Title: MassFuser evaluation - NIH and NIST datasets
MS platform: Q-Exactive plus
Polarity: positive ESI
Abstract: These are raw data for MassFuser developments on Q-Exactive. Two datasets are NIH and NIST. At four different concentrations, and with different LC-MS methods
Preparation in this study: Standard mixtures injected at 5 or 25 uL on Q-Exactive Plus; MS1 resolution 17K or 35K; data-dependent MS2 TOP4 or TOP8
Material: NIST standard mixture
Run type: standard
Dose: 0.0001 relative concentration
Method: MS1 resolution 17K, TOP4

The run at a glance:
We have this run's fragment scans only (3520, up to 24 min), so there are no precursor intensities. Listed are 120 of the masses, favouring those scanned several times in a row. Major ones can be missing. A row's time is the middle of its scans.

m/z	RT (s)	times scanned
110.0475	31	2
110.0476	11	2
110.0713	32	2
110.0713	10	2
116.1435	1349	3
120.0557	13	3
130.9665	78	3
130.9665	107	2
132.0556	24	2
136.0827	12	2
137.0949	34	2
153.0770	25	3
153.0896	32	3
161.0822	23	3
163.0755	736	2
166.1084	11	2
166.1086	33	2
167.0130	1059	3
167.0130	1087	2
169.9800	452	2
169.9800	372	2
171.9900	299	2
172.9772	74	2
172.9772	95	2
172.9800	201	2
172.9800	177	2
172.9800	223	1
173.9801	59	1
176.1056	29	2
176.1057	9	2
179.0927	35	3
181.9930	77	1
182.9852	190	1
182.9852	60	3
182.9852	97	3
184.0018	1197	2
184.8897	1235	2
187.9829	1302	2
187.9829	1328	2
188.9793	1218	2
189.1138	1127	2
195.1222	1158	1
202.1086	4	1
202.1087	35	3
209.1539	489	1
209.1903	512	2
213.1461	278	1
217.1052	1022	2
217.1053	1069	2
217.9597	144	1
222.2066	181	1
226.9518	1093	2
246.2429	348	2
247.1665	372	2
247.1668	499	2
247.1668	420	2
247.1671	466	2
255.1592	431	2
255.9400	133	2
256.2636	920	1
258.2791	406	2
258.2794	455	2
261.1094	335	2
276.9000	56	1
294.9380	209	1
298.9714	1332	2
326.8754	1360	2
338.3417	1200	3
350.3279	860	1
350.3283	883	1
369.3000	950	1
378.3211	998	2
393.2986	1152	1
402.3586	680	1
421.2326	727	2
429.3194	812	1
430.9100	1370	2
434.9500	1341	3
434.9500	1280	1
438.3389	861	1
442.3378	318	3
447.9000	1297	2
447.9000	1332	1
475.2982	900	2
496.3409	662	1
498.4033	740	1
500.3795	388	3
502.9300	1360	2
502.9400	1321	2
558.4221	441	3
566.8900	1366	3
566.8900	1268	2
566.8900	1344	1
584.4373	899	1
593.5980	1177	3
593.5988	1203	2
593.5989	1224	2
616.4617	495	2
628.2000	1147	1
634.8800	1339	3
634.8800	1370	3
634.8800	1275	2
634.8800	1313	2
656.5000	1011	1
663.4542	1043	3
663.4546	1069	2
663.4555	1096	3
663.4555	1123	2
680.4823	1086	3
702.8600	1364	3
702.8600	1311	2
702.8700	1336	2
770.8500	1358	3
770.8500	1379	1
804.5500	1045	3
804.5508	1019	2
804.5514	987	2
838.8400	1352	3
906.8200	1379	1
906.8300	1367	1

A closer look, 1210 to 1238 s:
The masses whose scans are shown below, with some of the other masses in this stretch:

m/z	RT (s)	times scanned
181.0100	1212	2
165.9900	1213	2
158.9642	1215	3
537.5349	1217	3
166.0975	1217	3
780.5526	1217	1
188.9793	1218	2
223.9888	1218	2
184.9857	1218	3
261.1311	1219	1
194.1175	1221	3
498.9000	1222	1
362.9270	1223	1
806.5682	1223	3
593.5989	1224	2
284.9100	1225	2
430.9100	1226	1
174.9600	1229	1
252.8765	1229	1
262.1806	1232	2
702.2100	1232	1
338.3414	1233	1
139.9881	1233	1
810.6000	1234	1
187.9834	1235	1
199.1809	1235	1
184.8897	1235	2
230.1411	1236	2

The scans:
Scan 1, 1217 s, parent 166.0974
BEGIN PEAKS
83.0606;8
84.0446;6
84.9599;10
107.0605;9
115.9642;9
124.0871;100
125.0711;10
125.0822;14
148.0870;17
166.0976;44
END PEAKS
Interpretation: Likely formula C8H11N3O ([M+H]+, ion C8H12N3O+). Estimated probability 0.87.
Structure candidates for C8H11N3O [M+H]+, most likely first:
  N-(2,5-dimethylpyrimidin-4-yl)acetamide, CC(=O)Nc1nc(C)ncc1C (in silico) 9%
  CC(=O)Nc1cnc(C)nc1C (in silico) 4%
  CC(=O)Nc1nc(C)cnc1C (in silico) 4%
  none of these 83%
Assigned peaks:
  166.0976: C8H12N3O+ (precursor)
  148.0870: C8H10N3+ loss of H2O
  125.0711: C6H9N2O+ loss of C2H3N
  124.0871: C6H10N3+ loss of C2H2O
  107.0605: C6H7N2+ loss of C2H5NO
  84.0446: C4H6NO+ loss of C4H6N2
  83.0606: C4H7N2+ loss of C4H5NO

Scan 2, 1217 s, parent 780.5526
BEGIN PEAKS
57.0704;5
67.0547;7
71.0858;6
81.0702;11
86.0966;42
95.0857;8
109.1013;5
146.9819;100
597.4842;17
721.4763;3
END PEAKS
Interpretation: Likely formula C42H80NO8P ([M+Na]+, ion C42H80NNaO8P+). Estimated probability 0.88. Class: Glycerophospholipids.
Assigned peaks:
  146.9819: C2H5NaO4P+
  109.1013: C8H13+
  95.0857: C7H11+
  86.0966: C5H12N+
  81.0702: C6H9+
  71.0858: C5H11+
  67.0547: C5H7+
  57.0704: C4H9+

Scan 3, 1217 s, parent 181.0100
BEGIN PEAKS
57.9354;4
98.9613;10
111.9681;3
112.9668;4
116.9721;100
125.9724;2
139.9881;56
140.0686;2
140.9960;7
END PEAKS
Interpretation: Likely inorganic or metal-containing ion. Estimated probability 0.80.

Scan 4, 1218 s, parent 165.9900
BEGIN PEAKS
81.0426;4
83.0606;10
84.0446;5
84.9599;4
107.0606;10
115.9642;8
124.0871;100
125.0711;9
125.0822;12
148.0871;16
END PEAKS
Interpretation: Unassigned.

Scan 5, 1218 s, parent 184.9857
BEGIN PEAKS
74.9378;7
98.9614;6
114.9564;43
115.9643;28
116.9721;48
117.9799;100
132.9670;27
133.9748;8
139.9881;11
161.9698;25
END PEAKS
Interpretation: Likely inorganic or metal-containing ion. Estimated probability 0.80.

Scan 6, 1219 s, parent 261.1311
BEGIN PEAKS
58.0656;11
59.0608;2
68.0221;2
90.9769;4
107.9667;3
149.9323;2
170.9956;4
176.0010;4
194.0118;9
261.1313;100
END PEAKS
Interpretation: Unassigned.

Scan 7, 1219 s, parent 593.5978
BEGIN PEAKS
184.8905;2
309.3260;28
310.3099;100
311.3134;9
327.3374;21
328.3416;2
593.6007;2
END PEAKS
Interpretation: Likely CCCCCCCCCCCCCCCCCC(=O)NCCNC(=O)CCCCCCCCCCCCCCCCC or a close isomer (C38H76N2O2, [M+H]+). Estimated probability 0.75. Class: Fatty Acyls.
Assigned peaks:
  593.6007: C38H77N2O2+ (precursor)
  327.3374: C20H43N2O+
  310.3099: C20H40NO+
  309.3260: C20H41N2+

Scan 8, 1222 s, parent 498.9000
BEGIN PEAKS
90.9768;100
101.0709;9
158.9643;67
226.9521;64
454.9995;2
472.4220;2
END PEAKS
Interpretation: Likely salt cluster ion. Estimated probability 0.96.

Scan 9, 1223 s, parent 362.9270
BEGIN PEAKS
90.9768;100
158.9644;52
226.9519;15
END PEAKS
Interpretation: Likely salt cluster ion. Estimated probability 0.94.

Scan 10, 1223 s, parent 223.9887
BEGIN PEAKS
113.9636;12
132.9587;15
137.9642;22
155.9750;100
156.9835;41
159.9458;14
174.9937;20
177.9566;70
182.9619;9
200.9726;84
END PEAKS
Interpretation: Likely inorganic or metal-containing ion. Estimated probability 0.80.

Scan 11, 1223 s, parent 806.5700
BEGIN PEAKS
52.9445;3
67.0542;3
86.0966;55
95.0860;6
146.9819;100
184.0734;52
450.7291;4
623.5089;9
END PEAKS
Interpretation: Best ion formula, uncertain: C44H82NNaO8P+. Estimated probability 0.60. Class: Glycerophospholipids.
Assigned peaks:
  146.9819: C2H5NaO4P+
  95.0860: C7H11+
  86.0966: C5H12N+

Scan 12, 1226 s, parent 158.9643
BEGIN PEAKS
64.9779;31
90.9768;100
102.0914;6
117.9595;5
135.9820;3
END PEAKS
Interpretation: Likely salt cluster ion. Estimated probability 0.80.

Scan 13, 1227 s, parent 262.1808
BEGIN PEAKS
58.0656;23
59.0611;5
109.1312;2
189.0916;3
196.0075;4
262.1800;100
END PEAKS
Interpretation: Best ion formula, uncertain: C16H24NO2+. Estimated probability 0.68.
Assigned peaks:
  262.1800: C16H24NO2+ (precursor)
  189.0916: C12H13O2+ loss of C4H11N
  58.0656: C3H8N+

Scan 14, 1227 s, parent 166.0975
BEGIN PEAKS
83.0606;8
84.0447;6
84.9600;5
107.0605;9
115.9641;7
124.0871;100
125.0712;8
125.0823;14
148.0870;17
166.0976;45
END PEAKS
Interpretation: Likely formula C8H11N3O ([M+H]+, ion C8H12N3O+). Estimated probability 0.88.
Structure candidates for C8H11N3O [M+H]+, most likely first:
  N-(2,5-dimethylpyrimidin-4-yl)acetamide, CC(=O)Nc1nc(C)ncc1C (in silico) 9%
  CC(=O)Nc1cnc(C)nc1C (in silico) 4%
  CC(=O)Nc1nc(C)cnc1C (in silico) 4%
  none of these 83%
Assigned peaks:
  166.0976: C8H12N3O+ (precursor)
  148.0870: C8H10N3+ loss of H2O
  125.0712: C6H9N2O+ loss of C2H3N
  124.0871: C6H10N3+ loss of C2H2O
  107.0605: C6H7N2+ loss of C2H5NO
  84.0447: C4H6NO+ loss of C4H6N2
  83.0606: C4H7N2+ loss of C4H5NO

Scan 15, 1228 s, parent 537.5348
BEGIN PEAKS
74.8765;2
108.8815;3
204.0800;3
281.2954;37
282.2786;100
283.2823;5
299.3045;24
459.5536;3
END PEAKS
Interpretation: Tentatively N-[2-(hexadecanoylamino)ethyl]hexadecanamide, CCCCCCCCCCCCCCCC(=O)NCCNC(=O)CCCCCCCCCCCCCCC or a related isomer (C34H68N2O2, [M+H]+). Estimated probability 0.68. Class: Fatty Acyls.
Assigned peaks:
  299.3045: C18H39N2O+
  282.2786: C18H36NO+
  281.2954: C18H37N2+

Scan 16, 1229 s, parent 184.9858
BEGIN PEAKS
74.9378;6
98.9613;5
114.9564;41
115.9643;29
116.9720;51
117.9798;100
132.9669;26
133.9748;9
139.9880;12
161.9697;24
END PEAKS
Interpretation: Likely inorganic or metal-containing ion. Estimated probability 0.80.

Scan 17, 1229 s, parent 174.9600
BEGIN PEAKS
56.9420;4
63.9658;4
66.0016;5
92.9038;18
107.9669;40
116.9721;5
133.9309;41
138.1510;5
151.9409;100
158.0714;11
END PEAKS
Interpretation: Likely inorganic or metal-containing ion. Estimated probability 0.80.

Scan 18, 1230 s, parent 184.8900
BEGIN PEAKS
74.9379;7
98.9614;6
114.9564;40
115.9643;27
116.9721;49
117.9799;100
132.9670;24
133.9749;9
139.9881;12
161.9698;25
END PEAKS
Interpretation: Likely inorganic or metal-containing ion. Estimated probability 0.80.

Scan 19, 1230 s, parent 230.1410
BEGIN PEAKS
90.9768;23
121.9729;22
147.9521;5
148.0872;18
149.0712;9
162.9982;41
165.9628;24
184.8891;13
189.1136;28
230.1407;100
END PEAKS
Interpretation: Best ion formula, uncertain: C12H16N5+. This spectrum alone may not be enough to confirm it.

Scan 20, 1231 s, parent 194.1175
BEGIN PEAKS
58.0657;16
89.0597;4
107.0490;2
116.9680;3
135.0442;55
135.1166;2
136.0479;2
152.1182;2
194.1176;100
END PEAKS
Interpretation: Tentatively (4-carboxyphenyl)methyl-trimethylazanium, C[N+](C)(C)Cc1ccc(C(=O)O)cc1 (C11H16NO2, [M]+). Estimated probability 0.57.
Structure candidates for C11H16NO2 [M]+, most likely first:
  (4-carboxyphenyl)methyl-trimethylazanium, C[N+](C)(C)Cc1ccc(C(=O)O)cc1 57%
  (3-carboxyphenyl)methyl-trimethylazanium, C[N+](C)(C)Cc1cccc(C(=O)O)c1 6%
  none of these 37%
Assigned peaks:
  194.1176: C11H16NO2+ (precursor)
  135.0442: C8H7O2+ loss of C3H9N
  58.0657: C3H8N+

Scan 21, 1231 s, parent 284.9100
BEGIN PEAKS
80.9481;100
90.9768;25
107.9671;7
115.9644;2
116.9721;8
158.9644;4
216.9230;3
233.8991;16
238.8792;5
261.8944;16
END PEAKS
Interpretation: Likely inorganic or metal-containing ion. Estimated probability 0.80.

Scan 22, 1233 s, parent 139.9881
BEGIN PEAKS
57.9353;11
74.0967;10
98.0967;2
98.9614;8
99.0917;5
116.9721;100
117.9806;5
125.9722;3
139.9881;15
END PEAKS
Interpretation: Probably not a sample metabolite as such: nickel adduct ion, NiC4H6N2+. Estimated probability 0.60.

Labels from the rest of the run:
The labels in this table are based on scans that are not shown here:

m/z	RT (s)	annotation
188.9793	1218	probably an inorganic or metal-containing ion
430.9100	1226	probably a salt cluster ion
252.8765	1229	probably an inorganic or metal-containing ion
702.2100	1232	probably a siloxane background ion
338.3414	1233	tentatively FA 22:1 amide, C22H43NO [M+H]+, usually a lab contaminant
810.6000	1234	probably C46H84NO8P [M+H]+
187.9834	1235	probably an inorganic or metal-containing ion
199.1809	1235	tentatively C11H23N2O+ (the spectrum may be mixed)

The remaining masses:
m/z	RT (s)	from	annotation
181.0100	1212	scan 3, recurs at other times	probably an inorganic or metal-containing ion (perhaps background, or a peak's tail)
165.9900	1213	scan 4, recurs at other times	unlabelled (perhaps background, or a peak's tail)
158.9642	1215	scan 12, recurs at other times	probably a salt cluster ion (perhaps background, or a peak's tail)
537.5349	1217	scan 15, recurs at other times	tentatively N-[2-(hexadecanoylamino)ethyl]hexadecanamide or an isomer, C34H68N2O2 [M+H]+, usually a lab contaminant (perhaps background, or a peak's tail)
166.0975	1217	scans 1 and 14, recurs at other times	probably C8H11N3O [M+H]+ (perhaps background, or a peak's tail)
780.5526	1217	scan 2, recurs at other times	probably C42H80NO8P [M+Na]+ (perhaps background, or a peak's tail)
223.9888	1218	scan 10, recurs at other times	probably an inorganic or metal-containing ion (perhaps background, or a peak's tail)
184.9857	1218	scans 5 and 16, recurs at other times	probably an inorganic or metal-containing ion (perhaps background, or a peak's tail)
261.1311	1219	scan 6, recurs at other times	unlabelled (perhaps background, or a peak's tail)
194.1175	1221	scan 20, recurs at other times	tentatively (4-carboxyphenyl)methyl-trimethylazanium, C11H16NO2 [M]+, usually a lab contaminant (perhaps background, or a peak's tail)
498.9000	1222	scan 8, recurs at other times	probably a salt cluster ion (perhaps background, or a peak's tail)
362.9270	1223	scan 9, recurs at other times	probably a salt cluster ion (perhaps background, or a peak's tail)
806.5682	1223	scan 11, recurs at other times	tentatively C44H82NNaO8P+ (perhaps background, or a peak's tail)
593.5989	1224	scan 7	likely CCCCCCCCCCCCCCCCCC(=O)NCCNC(=O)CCCCCCCCCCCCCCCCC or an isomer, C38H76N2O2 [M+H]+, usually a lab contaminant
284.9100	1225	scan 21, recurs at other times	probably an inorganic or metal-containing ion (perhaps background, or a peak's tail)
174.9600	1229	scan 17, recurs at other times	probably an inorganic or metal-containing ion (perhaps background, or a peak's tail)
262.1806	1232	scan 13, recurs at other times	tentatively C16H24NO2+ (perhaps background, or a peak's tail)
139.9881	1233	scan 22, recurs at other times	probably a nickel adduct ion (perhaps background, or a peak's tail)
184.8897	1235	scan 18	probably an inorganic or metal-containing ion
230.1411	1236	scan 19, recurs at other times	tentatively C12H16N5+ (perhaps background, or a peak's tail)